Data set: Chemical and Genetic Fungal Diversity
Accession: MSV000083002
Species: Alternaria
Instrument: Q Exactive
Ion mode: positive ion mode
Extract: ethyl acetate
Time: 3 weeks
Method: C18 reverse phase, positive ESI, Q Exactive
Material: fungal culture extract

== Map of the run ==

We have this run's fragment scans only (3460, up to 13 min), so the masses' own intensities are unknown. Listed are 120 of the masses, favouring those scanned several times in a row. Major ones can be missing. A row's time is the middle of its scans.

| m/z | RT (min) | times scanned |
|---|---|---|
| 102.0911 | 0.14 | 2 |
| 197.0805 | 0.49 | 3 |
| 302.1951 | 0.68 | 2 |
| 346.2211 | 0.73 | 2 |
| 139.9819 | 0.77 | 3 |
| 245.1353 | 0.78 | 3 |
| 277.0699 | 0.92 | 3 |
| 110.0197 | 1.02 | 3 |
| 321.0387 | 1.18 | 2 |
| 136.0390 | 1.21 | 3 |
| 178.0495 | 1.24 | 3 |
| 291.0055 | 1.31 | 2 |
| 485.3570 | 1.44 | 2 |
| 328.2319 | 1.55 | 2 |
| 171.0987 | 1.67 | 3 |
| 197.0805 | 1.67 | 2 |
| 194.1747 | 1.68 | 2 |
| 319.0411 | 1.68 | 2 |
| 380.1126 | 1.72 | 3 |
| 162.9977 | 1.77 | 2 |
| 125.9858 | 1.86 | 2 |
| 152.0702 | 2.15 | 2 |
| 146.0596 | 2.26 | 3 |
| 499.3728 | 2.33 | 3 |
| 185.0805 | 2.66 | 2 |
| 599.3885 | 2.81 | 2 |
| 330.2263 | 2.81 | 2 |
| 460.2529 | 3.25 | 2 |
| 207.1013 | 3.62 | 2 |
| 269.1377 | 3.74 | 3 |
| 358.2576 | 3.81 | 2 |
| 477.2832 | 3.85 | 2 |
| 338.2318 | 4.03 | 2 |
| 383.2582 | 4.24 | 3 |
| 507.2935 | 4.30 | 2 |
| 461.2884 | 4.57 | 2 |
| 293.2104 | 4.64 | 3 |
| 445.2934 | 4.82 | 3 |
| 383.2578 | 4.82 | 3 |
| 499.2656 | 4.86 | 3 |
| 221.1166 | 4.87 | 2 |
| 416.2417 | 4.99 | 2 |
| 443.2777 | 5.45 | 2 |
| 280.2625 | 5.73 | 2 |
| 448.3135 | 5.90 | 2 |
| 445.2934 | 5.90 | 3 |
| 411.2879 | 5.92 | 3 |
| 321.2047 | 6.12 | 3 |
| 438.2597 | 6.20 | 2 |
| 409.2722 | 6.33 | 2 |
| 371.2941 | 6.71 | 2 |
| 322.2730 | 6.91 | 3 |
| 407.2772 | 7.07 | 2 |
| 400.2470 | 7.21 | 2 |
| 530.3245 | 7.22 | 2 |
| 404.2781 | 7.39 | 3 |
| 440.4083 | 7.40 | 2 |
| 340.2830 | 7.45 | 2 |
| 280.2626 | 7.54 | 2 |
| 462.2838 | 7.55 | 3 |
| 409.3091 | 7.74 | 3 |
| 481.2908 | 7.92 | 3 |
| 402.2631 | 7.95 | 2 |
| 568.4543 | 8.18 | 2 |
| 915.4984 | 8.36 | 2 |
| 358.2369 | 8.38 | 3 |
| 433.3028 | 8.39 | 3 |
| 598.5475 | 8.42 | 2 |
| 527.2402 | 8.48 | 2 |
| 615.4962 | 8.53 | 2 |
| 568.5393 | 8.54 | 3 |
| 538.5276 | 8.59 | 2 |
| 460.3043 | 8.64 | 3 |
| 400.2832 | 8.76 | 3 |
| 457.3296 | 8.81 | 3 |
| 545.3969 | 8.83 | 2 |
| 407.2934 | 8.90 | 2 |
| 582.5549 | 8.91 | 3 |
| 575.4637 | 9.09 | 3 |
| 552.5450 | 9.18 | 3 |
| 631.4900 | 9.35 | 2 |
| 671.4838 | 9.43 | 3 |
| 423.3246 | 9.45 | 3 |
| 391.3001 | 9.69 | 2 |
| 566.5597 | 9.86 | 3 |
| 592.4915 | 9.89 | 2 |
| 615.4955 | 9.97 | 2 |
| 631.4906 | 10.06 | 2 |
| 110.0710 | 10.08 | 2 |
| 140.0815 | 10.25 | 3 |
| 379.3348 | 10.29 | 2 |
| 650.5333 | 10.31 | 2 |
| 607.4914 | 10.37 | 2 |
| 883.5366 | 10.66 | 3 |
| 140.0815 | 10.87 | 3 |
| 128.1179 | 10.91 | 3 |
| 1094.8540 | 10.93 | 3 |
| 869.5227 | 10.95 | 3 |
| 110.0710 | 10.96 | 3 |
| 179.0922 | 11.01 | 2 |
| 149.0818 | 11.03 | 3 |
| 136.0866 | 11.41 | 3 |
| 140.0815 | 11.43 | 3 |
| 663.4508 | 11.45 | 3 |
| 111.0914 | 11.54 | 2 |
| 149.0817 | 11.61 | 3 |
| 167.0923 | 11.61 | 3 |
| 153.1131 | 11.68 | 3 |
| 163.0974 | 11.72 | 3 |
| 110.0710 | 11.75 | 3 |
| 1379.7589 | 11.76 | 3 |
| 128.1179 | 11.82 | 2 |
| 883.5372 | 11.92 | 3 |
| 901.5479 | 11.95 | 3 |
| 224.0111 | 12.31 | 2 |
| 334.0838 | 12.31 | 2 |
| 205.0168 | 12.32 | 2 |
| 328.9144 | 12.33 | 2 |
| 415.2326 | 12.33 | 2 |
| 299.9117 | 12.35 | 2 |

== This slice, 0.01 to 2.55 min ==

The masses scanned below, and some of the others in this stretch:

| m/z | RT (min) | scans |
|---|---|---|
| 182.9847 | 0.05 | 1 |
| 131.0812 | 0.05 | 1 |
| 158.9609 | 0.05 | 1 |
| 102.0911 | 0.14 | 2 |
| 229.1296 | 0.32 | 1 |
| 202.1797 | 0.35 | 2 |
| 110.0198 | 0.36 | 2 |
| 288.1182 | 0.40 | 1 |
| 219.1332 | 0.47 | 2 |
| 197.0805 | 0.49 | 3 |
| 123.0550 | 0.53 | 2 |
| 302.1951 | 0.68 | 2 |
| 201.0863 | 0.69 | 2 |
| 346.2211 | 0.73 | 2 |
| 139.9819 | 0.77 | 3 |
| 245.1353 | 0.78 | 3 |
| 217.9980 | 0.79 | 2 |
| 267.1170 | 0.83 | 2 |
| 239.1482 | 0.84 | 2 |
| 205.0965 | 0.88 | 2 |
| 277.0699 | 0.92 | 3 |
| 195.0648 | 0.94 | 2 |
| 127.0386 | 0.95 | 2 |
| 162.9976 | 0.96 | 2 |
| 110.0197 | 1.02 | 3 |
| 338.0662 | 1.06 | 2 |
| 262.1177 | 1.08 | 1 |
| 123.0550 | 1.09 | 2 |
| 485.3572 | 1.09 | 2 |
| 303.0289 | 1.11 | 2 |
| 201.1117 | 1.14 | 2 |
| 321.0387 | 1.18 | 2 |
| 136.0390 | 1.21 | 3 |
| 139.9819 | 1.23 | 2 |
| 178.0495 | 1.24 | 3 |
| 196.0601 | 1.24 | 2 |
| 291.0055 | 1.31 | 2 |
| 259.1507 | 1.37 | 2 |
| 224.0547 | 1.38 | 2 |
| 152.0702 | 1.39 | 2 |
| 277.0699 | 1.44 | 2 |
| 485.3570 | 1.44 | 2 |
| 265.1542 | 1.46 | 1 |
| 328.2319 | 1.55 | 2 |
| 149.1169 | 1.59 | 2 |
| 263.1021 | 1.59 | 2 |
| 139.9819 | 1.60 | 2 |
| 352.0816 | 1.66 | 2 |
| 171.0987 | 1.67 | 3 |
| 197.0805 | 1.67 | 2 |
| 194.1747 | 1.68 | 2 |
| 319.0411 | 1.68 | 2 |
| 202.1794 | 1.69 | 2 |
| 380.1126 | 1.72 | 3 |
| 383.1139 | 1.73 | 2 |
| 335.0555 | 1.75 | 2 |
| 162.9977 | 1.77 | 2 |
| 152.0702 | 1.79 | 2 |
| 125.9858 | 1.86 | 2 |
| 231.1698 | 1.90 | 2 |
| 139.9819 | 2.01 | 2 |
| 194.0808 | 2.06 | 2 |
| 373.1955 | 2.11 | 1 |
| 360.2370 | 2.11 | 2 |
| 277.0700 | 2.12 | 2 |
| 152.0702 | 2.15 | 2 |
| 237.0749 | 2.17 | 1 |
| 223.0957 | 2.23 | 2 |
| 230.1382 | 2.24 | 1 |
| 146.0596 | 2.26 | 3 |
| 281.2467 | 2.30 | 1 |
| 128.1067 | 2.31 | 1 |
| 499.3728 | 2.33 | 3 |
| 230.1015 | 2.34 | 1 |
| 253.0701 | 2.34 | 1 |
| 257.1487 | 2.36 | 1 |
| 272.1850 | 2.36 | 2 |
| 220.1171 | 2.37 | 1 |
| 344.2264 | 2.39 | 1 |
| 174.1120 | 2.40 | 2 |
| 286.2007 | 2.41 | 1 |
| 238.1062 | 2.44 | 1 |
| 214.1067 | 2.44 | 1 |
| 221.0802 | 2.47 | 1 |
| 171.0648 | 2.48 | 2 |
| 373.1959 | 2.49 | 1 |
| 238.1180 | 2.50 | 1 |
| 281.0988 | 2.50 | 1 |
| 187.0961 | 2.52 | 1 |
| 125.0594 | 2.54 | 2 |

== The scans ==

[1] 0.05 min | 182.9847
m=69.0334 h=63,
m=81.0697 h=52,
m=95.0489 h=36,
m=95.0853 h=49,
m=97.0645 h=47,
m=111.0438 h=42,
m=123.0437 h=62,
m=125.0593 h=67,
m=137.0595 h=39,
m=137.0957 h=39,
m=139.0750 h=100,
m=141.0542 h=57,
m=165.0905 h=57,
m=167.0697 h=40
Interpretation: Reads as iron adduct ion (FeC5H7N2O2+). This scan alone may not settle the call.

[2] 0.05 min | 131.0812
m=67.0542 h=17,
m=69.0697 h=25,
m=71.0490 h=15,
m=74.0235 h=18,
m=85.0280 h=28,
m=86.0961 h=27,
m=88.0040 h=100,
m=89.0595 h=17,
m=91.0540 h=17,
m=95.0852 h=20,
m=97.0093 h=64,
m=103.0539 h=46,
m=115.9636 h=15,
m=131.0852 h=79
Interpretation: Fragments with one fitting formula: 95.0852 C7H11+, 89.0595 C4H9O2+, 85.0280 C4H5O2+, 74.0235 C2H4NO2+, 71.0490 C4H7O+, 69.0697 C5H9+, 67.0542 C5H7+. No formula scored well. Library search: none.

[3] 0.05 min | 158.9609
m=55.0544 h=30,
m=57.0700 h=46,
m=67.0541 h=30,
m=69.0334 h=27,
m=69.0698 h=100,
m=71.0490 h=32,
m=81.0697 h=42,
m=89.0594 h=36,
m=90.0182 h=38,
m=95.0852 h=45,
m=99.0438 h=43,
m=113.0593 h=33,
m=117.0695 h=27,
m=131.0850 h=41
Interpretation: Reads as iron adduct ion (FeC3H5NO3+). This scan alone may not settle the call.

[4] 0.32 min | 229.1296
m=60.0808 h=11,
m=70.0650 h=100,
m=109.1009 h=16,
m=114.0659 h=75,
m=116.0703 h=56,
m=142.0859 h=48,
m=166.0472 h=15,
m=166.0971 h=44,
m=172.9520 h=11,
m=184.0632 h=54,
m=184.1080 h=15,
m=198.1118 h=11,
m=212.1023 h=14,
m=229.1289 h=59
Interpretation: C9H17N4O3+; most likely C9H16N4O3 as [M+H]+. No structure assigned.
Structure candidates for C9H16N4O3 [M+H]+, most likely first: CC1NC(=NCCCC(N)C(=O)O)N=C1O 0.35; CC1C(=O)NC(=N)N1CCCC(N)C(=O)O 0.06; none of these 0.59
Annotated peaks: m/z 60.0808 C3H10N+; m/z 70.0650 C4H8N+; m/z 114.0659 C4H8N3O+; m/z 116.0703 C5H10NO2+; m/z 142.0859 C7H12NO2+; m/z 166.0971 C8H12N3O+; m/z 184.1080 C8H14N3O2+; m/z 212.1023 C9H14N3O3+; m/z 229.1289 C9H17N4O3+ (precursor)

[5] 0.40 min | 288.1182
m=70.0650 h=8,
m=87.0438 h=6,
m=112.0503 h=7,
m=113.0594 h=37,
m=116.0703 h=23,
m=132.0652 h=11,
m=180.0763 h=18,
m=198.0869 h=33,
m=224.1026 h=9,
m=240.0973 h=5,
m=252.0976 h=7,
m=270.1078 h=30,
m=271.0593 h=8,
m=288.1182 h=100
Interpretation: C11H18N3O6+ fits the precursor's mass; [M+H]+ of C11H17N3O6. Structure not assigned.
Annotated peaks: m/z 70.0650 C4H8N+; m/z 87.0438 C4H7O2+; m/z 112.0503 C4H6N3O+; m/z 113.0594 C6H9O2+; m/z 116.0703 C5H10NO2+; m/z 132.0652 C5H10NO3+; m/z 180.0763 C8H10N3O2+; m/z 198.0869 C8H12N3O3+; m/z 224.1026 C10H14N3O3+; m/z 240.0973 C10H14N3O4+; m/z 252.0976 C11H14N3O4+; m/z 270.1078 C11H16N3O5+; m/z 288.1182 C11H18N3O6+ (precursor)

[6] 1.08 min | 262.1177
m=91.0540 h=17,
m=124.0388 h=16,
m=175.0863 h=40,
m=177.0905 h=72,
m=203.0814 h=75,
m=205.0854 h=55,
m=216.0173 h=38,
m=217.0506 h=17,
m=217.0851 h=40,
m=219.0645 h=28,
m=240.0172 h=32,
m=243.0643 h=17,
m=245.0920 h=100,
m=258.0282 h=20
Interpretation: Ion formula probably C13H16N3O3+.
Annotated peaks: m/z 91.0540 C7H7+; m/z 124.0388 C6H6NO2+; m/z 175.0863 C10H11N2O+; m/z 177.0905 C11H13O2+; m/z 203.0814 C11H11N2O2+; m/z 205.0854 C12H13O3+; m/z 245.0920 C13H13N2O3+

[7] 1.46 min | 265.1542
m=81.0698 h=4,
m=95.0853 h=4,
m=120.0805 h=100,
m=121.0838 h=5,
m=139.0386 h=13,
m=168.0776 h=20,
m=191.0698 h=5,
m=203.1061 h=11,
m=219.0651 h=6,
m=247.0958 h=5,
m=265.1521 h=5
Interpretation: C14H21N2O3+; most likely C14H20N2O3 as [M+H]+. No structure assigned. Class: Carboxylic acids and derivatives.
Structure candidates for C14H20N2O3 [M+H]+, most likely first: Phenylalanylvaline, CC(C)C(NC(=O)C(N)Cc1ccccc1)C(=O)O 0.48; CC(C)C(NC(=O)CNCc1ccccc1)C(=O)O 0.10; none of these 0.42
Annotated peaks: m/z 81.0698 C6H9+; m/z 95.0853 C7H11+; m/z 120.0805 C8H10N+; m/z 139.0386 C7H7O3+; m/z 168.0776 C9H12O3+•; m/z 191.0698 C11H11O3+; m/z 203.1061 C13H15O2+; m/z 265.1521 C14H21N2O3+ (precursor)

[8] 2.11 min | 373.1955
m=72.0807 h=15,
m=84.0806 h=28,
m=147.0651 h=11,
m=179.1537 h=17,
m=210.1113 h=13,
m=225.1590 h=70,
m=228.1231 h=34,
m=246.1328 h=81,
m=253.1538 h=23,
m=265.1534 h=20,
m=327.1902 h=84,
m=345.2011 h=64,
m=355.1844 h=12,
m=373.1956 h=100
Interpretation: Ion formula C17H29N2O7+; adduct and structure open.
Annotated peaks: m/z 72.0807 C4H10N+; m/z 84.0806 C5H10N+; m/z 147.0651 C6H11O4+; m/z 179.1537 C11H19N2+; m/z 210.1113 C11H16NO3+; m/z 225.1590 C12H21N2O2+; m/z 228.1231 C11H18NO4+; m/z 246.1328 C11H20NO5+; m/z 253.1538 C13H21N2O3+; m/z 265.1534 C14H21N2O3+; m/z 327.1902 C16H27N2O5+; m/z 345.2011 C16H29N2O6+; m/z 355.1844 C17H27N2O6+; m/z 373.1956 C17H29N2O7+ (precursor)

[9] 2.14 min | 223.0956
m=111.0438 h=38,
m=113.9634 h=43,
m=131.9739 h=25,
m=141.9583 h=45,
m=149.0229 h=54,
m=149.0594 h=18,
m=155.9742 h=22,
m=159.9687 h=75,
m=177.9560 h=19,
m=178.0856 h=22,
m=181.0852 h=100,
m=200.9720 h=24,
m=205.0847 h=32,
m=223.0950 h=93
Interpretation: C12H15O4+; most likely C12H14O4 as [M+H]+. No structure assigned.
Annotated peaks: m/z 111.0438 C6H7O2+; m/z 149.0229 C8H5O3+; m/z 149.0594 C9H9O2+; m/z 181.0852 C10H13O3+; m/z 205.0847 C12H13O3+; m/z 223.0950 C12H15O4+ (precursor)

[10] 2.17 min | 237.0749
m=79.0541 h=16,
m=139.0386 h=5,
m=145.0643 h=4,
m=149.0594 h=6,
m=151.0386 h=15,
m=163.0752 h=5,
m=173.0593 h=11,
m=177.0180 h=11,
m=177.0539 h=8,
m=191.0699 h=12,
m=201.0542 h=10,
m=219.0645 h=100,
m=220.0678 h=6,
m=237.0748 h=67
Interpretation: Ion formula C12H13O5+; adduct and structure open.
Annotated peaks: m/z 79.0541 C6H7+; m/z 139.0386 C7H7O3+; m/z 145.0643 C10H9O+; m/z 149.0594 C9H9O2+; m/z 151.0386 C8H7O3+; m/z 163.0752 C10H11O2+; m/z 173.0593 C11H9O2+; m/z 177.0180 C9H5O4+; m/z 177.0539 C10H9O3+; m/z 191.0699 C11H11O3+; m/z 201.0542 C12H9O3+; m/z 219.0645 C12H11O4+; m/z 237.0748 C12H13O5+ (precursor)

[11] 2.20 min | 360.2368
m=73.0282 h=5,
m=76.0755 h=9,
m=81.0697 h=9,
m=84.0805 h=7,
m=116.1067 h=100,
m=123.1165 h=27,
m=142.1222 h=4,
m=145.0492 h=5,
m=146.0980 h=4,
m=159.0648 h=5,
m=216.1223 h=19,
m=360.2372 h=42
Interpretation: C18H34NO6+; most likely C18H33NO6 as [M+H]+. No structure assigned.
Annotated peaks: m/z 73.0282 C3H5O2+; m/z 76.0755 C3H10NO+; m/z 81.0697 C6H9+; m/z 84.0805 C5H10N+; m/z 116.1067 C6H14NO+; m/z 123.1165 C9H15+; m/z 142.1222 C8H16NO+; m/z 145.0492 C6H9O4+; m/z 159.0648 C7H11O4+; m/z 216.1223 C10H18NO4+; m/z 360.2372 C18H34NO6+ (precursor)

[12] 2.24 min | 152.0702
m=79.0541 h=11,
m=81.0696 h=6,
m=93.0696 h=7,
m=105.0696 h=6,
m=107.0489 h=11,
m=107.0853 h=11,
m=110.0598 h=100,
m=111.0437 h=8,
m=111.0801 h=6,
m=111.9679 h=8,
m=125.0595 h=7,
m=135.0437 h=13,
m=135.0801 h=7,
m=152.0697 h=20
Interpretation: Ion formula C8H10NO2+; adduct and structure open.
Annotated peaks: m/z 79.0541 C6H7+; m/z 81.0696 C6H9+; m/z 93.0696 C7H9+; m/z 107.0489 C7H7O+; m/z 110.0598 C6H8NO+; m/z 111.0437 C6H7O2+; m/z 125.0595 C7H9O2+; m/z 135.0437 C8H7O2+; m/z 152.0697 C8H10NO2+ (precursor)

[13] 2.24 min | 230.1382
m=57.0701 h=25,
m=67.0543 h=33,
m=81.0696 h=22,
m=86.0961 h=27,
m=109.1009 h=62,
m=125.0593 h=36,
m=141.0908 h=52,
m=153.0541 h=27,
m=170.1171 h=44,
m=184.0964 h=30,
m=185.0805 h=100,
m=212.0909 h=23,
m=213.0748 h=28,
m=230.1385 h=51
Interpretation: C11H20NO4+; most likely C11H19NO4 as [M+H]+. No structure assigned.
Annotated peaks: m/z 57.0701 C4H9+; m/z 67.0543 C5H7+; m/z 81.0696 C6H9+; m/z 86.0961 C5H12N+; m/z 109.1009 C8H13+; m/z 125.0593 C7H9O2+; m/z 141.0908 C8H13O2+; m/z 153.0541 C8H9O3+; m/z 170.1171 C9H16NO2+; m/z 184.0964 C9H14NO3+; m/z 185.0805 C9H13O4+; m/z 230.1385 C11H20NO4+ (precursor)

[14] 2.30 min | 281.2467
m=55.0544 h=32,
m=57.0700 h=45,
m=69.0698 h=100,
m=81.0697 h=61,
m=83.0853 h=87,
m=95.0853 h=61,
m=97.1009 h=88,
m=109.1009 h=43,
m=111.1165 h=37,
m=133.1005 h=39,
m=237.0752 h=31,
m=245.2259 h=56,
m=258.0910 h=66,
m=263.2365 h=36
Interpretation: Ion formula C18H33O2+; adduct and structure open.
Annotated peaks: m/z 55.0544 C4H7+; m/z 57.0700 C4H9+; m/z 69.0698 C5H9+; m/z 81.0697 C6H9+; m/z 83.0853 C6H11+; m/z 95.0853 C7H11+; m/z 97.1009 C7H13+; m/z 109.1009 C8H13+; m/z 111.1165 C8H15+; m/z 133.1005 C10H13+; m/z 245.2259 C18H29+; m/z 263.2365 C18H31O+

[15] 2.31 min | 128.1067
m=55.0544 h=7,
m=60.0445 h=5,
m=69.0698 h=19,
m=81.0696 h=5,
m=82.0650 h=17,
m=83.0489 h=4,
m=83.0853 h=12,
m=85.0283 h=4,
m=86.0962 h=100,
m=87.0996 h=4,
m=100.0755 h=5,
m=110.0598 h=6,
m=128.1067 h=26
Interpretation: Ion formula C7H14NO+; adduct and structure open.
Structure candidates, most likely first: 3-Amino-5-methylhexanoic acid, CC(C)CC(N)CC(=O)O as [M+H-H2O]+ 0.24; 4-butylazetidin-2-one, CCCCC1CC(=O)N1 as [M+H]+ 0.05; 3-Amino-4-methylhexanoic acid, CCC(C)C(N)CC(=O)O as [M+H-H2O]+ 0.04; 4-(2-methylpropyl)azetidin-2-one, CC(C)CC1CC(=O)N1 as [M+H]+ 0.03; none of these 0.64
Annotated peaks: m/z 55.0544 C4H7+; m/z 60.0445 C2H6NO+; m/z 69.0698 C5H9+; m/z 81.0696 C6H9+; m/z 82.0650 C5H8N+; m/z 83.0489 C5H7O+; m/z 83.0853 C6H11+; m/z 86.0962 C5H12N+; m/z 100.0755 C5H10NO+; m/z 128.1067 C7H14NO+ (precursor)

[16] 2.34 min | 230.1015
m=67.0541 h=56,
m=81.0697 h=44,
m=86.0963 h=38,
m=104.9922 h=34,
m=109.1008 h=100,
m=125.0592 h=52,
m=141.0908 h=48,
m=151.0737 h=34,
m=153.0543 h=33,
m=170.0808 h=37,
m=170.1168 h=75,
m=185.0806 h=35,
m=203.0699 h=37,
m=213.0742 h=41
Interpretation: Ion formula C10H16NO5+; adduct and structure open.
Annotated peaks: m/z 67.0541 C5H7+; m/z 81.0697 C6H9+; m/z 86.0963 C5H12N+; m/z 109.1008 C8H13+; m/z 125.0592 C7H9O2+; m/z 141.0908 C8H13O2+; m/z 153.0543 C8H9O3+; m/z 170.0808 C8H12NO3+; m/z 185.0806 C9H13O4+; m/z 213.0742 C10H13O5+

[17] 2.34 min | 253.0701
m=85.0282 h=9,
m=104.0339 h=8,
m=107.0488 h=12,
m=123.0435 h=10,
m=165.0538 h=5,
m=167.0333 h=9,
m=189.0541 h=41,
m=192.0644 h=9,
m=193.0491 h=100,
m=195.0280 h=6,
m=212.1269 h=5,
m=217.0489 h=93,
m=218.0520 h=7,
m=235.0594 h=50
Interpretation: C12H13O6+; most likely C12H12O6 as [M+H]+. No structure assigned.
Structure candidates for C12H12O6 [M+H]+, most likely first: CC1(O)CC(=O)c2c(CC(=O)O)cc(O)cc2O1 (in silico) 0.12; none of these 0.88
Annotated peaks: m/z 85.0282 C4H5O2+; m/z 107.0488 C7H7O+; m/z 123.0435 C7H7O2+; m/z 165.0538 C9H9O3+; m/z 167.0333 C8H7O4+; m/z 189.0541 C11H9O3+; m/z 193.0491 C10H9O4+; m/z 195.0280 C9H7O5+; m/z 217.0489 C12H9O4+; m/z 235.0594 C12H11O5+

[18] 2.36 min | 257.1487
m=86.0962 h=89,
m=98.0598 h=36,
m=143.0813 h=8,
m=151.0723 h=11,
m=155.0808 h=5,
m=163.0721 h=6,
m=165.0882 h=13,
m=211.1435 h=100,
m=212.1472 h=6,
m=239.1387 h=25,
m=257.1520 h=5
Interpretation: C12H21N2O4+; most likely C12H20N2O4 as [M+H]+. No structure assigned. Class: Carboxylic acids and derivatives.
Annotated peaks: m/z 86.0962 C5H12N+; m/z 98.0598 C5H8NO+; m/z 143.0813 C6H11N2O2+; m/z 155.0808 C7H11N2O2+; m/z 211.1435 C11H19N2O2+; m/z 239.1387 C12H19N2O3+

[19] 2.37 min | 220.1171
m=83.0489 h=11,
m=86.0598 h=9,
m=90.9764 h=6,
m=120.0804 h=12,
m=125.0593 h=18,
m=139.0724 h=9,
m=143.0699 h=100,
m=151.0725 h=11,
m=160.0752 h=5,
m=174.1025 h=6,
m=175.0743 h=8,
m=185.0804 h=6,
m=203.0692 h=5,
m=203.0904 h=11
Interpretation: C9H18NO5+; most likely C9H14O5 as [M+NH4]+. No structure assigned.
Annotated peaks: m/z 83.0489 C5H7O+; m/z 125.0593 C7H9O2+; m/z 143.0699 C7H11O3+; m/z 185.0804 C9H13O4+; m/z 203.0904 C9H15O5+

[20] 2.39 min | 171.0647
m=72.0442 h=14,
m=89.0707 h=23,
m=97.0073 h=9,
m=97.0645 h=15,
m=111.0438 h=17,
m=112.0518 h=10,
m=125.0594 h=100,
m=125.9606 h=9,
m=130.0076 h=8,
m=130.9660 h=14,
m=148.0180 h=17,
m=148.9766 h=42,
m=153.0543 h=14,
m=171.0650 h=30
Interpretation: C8H11O4+; most likely C8H10O4 as [M+H]+. No structure assigned.
Structure candidates for C8H10O4 [M+H]+, most likely first: Penicillic acid, C=C(C)C(=O)C(=CC(=O)O)OC 0.15; 5-hydroxy-4-methoxy-5-prop-1-en-2-ylfuran-2-one, C=C(C)C1(O)OC(=O)C=C1OC 0.06; none of these 0.79
Annotated peaks: m/z 97.0645 C6H9O+; m/z 111.0438 C6H7O2+; m/z 125.0594 C7H9O2+; m/z 153.0543 C8H9O3+; m/z 171.0650 C8H11O4+ (precursor)

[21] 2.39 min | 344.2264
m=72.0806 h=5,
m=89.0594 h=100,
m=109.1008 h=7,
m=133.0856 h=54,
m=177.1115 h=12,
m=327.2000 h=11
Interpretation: [M+NH4]+ of C14H30O8: heptaethylene glycol, OCCOCCOCCOCCOCCOCCOCCO. Class: Organooxygen compounds.
Structure candidates for C14H30O8 [M+NH4]+, most likely first: heptaethylene glycol, OCCOCCOCCOCCOCCOCCOCCO 0.94; none of these 0.06
Annotated peaks: m/z 89.0594 C4H9O2+ (piece *CCOCCO); m/z 109.1008 C8H13+; m/z 133.0856 C6H13O3+ (piece *CCOCCOCCO); m/z 177.1115 C8H17O4+ (piece *CCOCCOCCOCCO); m/z 327.2000 C14H31O8+

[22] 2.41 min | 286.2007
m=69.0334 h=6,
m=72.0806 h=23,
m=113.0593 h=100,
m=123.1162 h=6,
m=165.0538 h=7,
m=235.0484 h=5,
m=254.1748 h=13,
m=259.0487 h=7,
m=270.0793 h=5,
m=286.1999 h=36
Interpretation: Ion formula C15H28NO4+; adduct and structure open.
Annotated peaks: m/z 69.0334 C4H5O+; m/z 72.0806 C4H10N+; m/z 113.0593 C6H9O2+; m/z 123.1162 C9H15+; m/z 254.1748 C14H24NO3+; m/z 286.1999 C15H28NO4+ (precursor)

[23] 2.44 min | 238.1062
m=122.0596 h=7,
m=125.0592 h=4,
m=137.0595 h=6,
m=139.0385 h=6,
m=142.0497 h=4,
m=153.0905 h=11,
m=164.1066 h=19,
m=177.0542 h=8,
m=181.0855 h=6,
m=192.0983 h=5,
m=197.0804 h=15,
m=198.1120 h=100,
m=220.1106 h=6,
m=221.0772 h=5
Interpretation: Ion formula C12H16NO4+; adduct and structure open.
Annotated peaks: m/z 122.0596 C7H8NO+; m/z 125.0592 C7H9O2+; m/z 137.0595 C8H9O2+; m/z 139.0385 C7H7O3+; m/z 142.0497 C6H8NO3+; m/z 153.0905 C9H13O2+; m/z 164.1066 C10H14NO+; m/z 177.0542 C10H9O3+; m/z 181.0855 C10H13O3+; m/z 197.0804 C10H13O4+

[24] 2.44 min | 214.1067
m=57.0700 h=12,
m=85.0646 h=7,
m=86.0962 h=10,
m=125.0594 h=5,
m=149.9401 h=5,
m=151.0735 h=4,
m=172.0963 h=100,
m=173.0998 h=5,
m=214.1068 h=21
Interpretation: Ion formula C10H16NO4+; adduct and structure open.
Annotated peaks: m/z 57.0700 C4H9+; m/z 85.0646 C5H9O+; m/z 86.0962 C5H12N+; m/z 125.0594 C7H9O2+; m/z 172.0963 C8H14NO3+; m/z 214.1068 C10H16NO4+ (precursor)

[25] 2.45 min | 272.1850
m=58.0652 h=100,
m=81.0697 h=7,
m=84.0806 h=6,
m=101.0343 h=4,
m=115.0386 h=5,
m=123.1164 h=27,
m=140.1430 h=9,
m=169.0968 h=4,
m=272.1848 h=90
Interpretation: C14H26NO4+; most likely C14H25NO4 as [M+H]+. No structure assigned. Class: Fatty Acyls.
Structure candidates for C14H25NO4 [M+H]+, most likely first: COC(=O)CCC(=O)OC1CC(C)(C)NC(C)(C)C1 0.25; CC1(C)CC(OC(=O)CCCC(=O)O)CC(C)(C)N1 0.23; CC(CC(=O)OC1CC(C)(C)NC(C)(C)C1)C(=O)O 0.04; none of these 0.48
Annotated peaks: m/z 58.0652 C3H8N+; m/z 81.0697 C6H9+; m/z 84.0806 C5H10N+; m/z 115.0386 C5H7O3+; m/z 123.1164 C9H15+; m/z 140.1430 C9H18N+; m/z 272.1848 C14H26NO4+ (precursor)

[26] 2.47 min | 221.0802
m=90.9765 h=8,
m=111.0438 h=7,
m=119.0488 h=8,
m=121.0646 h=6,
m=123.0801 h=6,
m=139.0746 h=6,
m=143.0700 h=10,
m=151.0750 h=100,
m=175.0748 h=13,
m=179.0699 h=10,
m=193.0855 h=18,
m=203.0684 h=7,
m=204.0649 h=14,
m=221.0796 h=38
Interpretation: Ion formula C12H13O4+; adduct and structure open.
Annotated peaks: m/z 111.0438 C6H7O2+; m/z 119.0488 C8H7O+; m/z 121.0646 C8H9O+; m/z 123.0801 C8H11O+; m/z 139.0746 C8H11O2+; m/z 151.0750 C9H11O2+; m/z 175.0748 C11H11O2+; m/z 179.0699 C10H11O3+; m/z 193.0855 C11H13O3+; m/z 221.0796 C12H13O4+ (precursor)

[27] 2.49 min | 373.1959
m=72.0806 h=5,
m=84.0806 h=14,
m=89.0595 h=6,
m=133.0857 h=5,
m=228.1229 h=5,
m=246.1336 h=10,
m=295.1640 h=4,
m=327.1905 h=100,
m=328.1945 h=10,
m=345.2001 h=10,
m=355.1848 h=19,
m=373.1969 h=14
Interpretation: C17H29N2O7+; most likely C17H28N2O7 as [M+H]+. No structure assigned.
Annotated peaks: m/z 72.0806 C4H10N+; m/z 84.0806 C5H10N+; m/z 89.0595 C4H9O2+; m/z 133.0857 C6H13O3+; m/z 228.1229 C11H18NO4+; m/z 246.1336 C11H20NO5+; m/z 295.1640 C15H23N2O4+; m/z 327.1905 C16H27N2O5+; m/z 345.2001 C16H29N2O6+; m/z 355.1848 C17H27N2O6+; m/z 373.1969 C17H29N2O7+ (precursor)

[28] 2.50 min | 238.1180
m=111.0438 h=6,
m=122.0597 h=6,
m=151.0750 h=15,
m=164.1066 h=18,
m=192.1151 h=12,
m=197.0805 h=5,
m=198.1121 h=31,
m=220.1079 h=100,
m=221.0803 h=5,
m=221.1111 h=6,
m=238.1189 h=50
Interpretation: Ion formula probably C11H16N3O3+.
Annotated peaks: m/z 111.0438 C6H7O2+; m/z 122.0597 C7H8NO+; m/z 151.0750 C9H11O2+; m/z 164.1066 C10H14NO+; m/z 198.1121 C10H16NO3+; m/z 220.1079 C11H14N3O2+; m/z 238.1189 C11H16N3O3+ (precursor)

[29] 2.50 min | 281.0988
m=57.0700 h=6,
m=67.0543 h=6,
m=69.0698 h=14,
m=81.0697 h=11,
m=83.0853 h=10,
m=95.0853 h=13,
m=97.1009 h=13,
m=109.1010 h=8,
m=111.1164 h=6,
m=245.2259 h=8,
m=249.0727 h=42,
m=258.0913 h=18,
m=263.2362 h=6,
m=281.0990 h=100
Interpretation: C12H18NaO6+; most likely C12H18O6 as [M+Na]+. No structure assigned.
Annotated peaks: m/z 57.0700 C4H9+; m/z 67.0543 C5H7+; m/z 69.0698 C5H9+; m/z 81.0697 C6H9+; m/z 83.0853 C6H11+; m/z 95.0853 C7H11+; m/z 97.1009 C7H13+; m/z 109.1010 C8H13+; m/z 111.1164 C8H15+; m/z 249.0727 C11H14NaO5+; m/z 281.0990 C12H18NaO6+ (precursor)

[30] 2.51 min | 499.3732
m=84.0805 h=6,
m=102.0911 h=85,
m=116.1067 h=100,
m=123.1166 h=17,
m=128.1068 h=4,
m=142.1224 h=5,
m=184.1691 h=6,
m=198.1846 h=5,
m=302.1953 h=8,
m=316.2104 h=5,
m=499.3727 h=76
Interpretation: C27H51N2O6+; most likely C27H50N2O6 as [M+H]+. No structure assigned.
Annotated peaks: m/z 84.0805 C5H10N+; m/z 102.0911 C5H12NO+; m/z 116.1067 C6H14NO+; m/z 123.1166 C9H15+; m/z 128.1068 C7H14NO+; m/z 142.1224 C8H16NO+; m/z 184.1691 C11H22NO+; m/z 198.1846 C12H24NO+; m/z 302.1953 C15H28NO5+; m/z 316.2104 C16H30NO5+; m/z 499.3727 C27H51N2O6+ (precursor)

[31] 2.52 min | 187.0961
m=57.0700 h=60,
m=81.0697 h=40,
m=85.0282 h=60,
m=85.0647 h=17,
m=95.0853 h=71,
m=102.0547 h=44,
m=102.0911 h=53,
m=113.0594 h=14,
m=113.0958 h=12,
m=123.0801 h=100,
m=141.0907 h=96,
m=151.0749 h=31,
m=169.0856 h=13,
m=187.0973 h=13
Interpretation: Ion formula C9H15O4+; adduct and structure open.
Annotated peaks: m/z 57.0700 C4H9+; m/z 81.0697 C6H9+; m/z 85.0282 C4H5O2+; m/z 85.0647 C5H9O+; m/z 95.0853 C7H11+; m/z 113.0594 C6H9O2+; m/z 113.0958 C7H13O+; m/z 123.0801 C8H11O+; m/z 141.0907 C8H13O2+; m/z 151.0749 C9H11O2+; m/z 169.0856 C9H13O3+; m/z 187.0973 C9H15O4+ (precursor)

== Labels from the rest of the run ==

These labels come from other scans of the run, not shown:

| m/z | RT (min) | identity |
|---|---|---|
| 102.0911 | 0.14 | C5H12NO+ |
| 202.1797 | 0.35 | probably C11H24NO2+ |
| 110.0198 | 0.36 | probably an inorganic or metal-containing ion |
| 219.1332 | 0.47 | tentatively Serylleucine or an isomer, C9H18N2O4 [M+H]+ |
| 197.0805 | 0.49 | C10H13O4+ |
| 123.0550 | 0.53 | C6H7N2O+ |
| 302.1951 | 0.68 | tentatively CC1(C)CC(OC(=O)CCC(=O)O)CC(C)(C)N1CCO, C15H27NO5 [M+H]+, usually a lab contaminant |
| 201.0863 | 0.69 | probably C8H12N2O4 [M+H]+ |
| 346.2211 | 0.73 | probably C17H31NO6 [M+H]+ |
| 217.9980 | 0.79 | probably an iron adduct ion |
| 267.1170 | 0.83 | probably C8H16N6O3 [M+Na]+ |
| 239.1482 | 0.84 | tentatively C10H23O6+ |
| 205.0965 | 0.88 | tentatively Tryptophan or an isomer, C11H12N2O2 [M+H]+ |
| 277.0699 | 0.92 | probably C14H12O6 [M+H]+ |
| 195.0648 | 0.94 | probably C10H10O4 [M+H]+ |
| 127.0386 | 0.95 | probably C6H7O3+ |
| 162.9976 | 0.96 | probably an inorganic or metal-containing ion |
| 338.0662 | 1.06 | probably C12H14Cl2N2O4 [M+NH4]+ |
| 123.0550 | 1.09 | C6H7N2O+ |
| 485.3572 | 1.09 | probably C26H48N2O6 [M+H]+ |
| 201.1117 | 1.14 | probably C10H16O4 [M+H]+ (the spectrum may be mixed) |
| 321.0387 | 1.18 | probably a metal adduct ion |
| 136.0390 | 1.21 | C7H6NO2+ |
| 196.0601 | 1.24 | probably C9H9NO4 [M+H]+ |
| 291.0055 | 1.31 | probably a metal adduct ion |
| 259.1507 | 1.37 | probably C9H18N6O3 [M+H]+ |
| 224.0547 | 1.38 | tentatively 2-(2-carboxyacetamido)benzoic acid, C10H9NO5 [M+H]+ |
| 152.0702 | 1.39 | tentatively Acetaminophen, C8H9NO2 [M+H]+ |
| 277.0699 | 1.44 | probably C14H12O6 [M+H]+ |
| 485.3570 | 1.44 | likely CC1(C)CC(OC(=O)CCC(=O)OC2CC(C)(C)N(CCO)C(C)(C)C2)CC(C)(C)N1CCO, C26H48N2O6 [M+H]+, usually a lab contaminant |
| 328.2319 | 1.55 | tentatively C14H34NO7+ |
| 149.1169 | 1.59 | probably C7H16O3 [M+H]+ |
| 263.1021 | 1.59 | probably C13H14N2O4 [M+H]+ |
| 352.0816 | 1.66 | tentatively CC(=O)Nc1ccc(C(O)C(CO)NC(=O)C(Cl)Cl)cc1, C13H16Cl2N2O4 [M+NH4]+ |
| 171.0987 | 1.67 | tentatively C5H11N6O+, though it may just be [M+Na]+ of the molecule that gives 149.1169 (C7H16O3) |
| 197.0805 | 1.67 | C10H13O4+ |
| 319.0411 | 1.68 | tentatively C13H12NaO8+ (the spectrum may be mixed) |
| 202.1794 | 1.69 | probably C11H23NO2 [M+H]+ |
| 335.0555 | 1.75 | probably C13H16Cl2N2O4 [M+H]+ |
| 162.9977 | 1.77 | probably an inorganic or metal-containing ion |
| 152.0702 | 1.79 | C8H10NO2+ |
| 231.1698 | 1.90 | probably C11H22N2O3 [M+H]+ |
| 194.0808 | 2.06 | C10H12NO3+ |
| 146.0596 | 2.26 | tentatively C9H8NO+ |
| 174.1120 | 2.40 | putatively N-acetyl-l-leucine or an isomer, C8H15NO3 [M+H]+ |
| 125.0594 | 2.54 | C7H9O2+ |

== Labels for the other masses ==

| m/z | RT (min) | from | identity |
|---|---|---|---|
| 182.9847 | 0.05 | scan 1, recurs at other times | probably an iron adduct ion (perhaps background, or a peak's tail) |
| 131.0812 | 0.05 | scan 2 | unknown |
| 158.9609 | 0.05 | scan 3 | probably an iron adduct ion |
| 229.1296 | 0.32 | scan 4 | probably C9H16N4O3 [M+H]+ |
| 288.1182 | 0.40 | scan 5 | probably C11H17N3O6 [M+H]+ |
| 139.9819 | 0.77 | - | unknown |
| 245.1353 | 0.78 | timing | probably [M+H]+ of the molecule that gives 267.1170 (C8H16N6O3) |
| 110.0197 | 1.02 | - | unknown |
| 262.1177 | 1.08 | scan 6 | tentatively C13H16N3O3+ |
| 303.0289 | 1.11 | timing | probably [M+H-H2O]+ of the molecule that gives 338.0662 (C12H14Cl2N2O4) |
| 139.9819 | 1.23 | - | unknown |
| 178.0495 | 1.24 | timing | probably [M+H-H2O]+ of the molecule that gives 196.0601 (C9H9NO4) |
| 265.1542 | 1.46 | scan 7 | probably C14H20N2O3 [M+H]+ |
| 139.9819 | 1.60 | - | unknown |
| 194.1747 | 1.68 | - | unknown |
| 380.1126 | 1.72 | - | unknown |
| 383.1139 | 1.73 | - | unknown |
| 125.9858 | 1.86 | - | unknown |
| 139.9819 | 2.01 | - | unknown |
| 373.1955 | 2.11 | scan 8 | C17H29N2O7+ |
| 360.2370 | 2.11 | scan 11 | probably C18H33NO6 [M+H]+ |
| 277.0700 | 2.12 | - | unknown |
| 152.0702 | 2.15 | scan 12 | C8H10NO2+ |
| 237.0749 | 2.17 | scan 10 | C12H13O5+ |
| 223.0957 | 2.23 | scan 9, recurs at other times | probably C12H14O4 [M+H]+ (perhaps background, or a peak's tail) |
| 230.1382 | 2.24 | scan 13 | probably C11H19NO4 [M+H]+ |
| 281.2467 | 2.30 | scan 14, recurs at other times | C18H33O2+ (perhaps background, or a peak's tail) |
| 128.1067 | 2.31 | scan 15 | C7H14NO+ |
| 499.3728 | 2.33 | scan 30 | probably C27H50N2O6 [M+H]+ |
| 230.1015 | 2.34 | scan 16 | C10H16NO5+ |
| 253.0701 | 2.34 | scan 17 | probably C12H12O6 [M+H]+ |
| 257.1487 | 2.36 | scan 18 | probably C12H20N2O4 [M+H]+ |
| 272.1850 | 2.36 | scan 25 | probably C14H25NO4 [M+H]+ |
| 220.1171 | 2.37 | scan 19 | probably C9H14O5 [M+NH4]+ |
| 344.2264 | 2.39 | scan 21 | heptaethylene glycol, C14H30O8 [M+NH4]+, usually a lab contaminant |
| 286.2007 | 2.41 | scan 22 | C15H28NO4+ |
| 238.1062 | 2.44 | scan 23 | C12H16NO4+ |
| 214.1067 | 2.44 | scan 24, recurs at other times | C10H16NO4+ (perhaps background, or a peak's tail) |
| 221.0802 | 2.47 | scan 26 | C12H13O4+ |
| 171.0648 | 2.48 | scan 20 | probably C8H10O4 [M+H]+ |
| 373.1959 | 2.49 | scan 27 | probably C17H28N2O7 [M+H]+ |
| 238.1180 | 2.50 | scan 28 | tentatively C11H16N3O3+ |
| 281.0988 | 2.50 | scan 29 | probably C12H18O6 [M+Na]+ |
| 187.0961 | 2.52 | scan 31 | C9H15O4+ |

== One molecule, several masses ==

- At 0.83 min, 2 masses probably come from one molecule, C8H16N6O3: 267.1170 [M+Na]+ and 245.1353 [M+H]+.
- At 1.06 min, 2 masses probably come from one molecule, C12H14Cl2N2O4: 338.0662 [M+NH4]+ and 303.0289 [M+H-H2O]+.
- At 1.24 min, 2 masses probably come from one molecule, C9H9NO4: 196.0601 [M+H]+ and 178.0495 [M+H-H2O]+.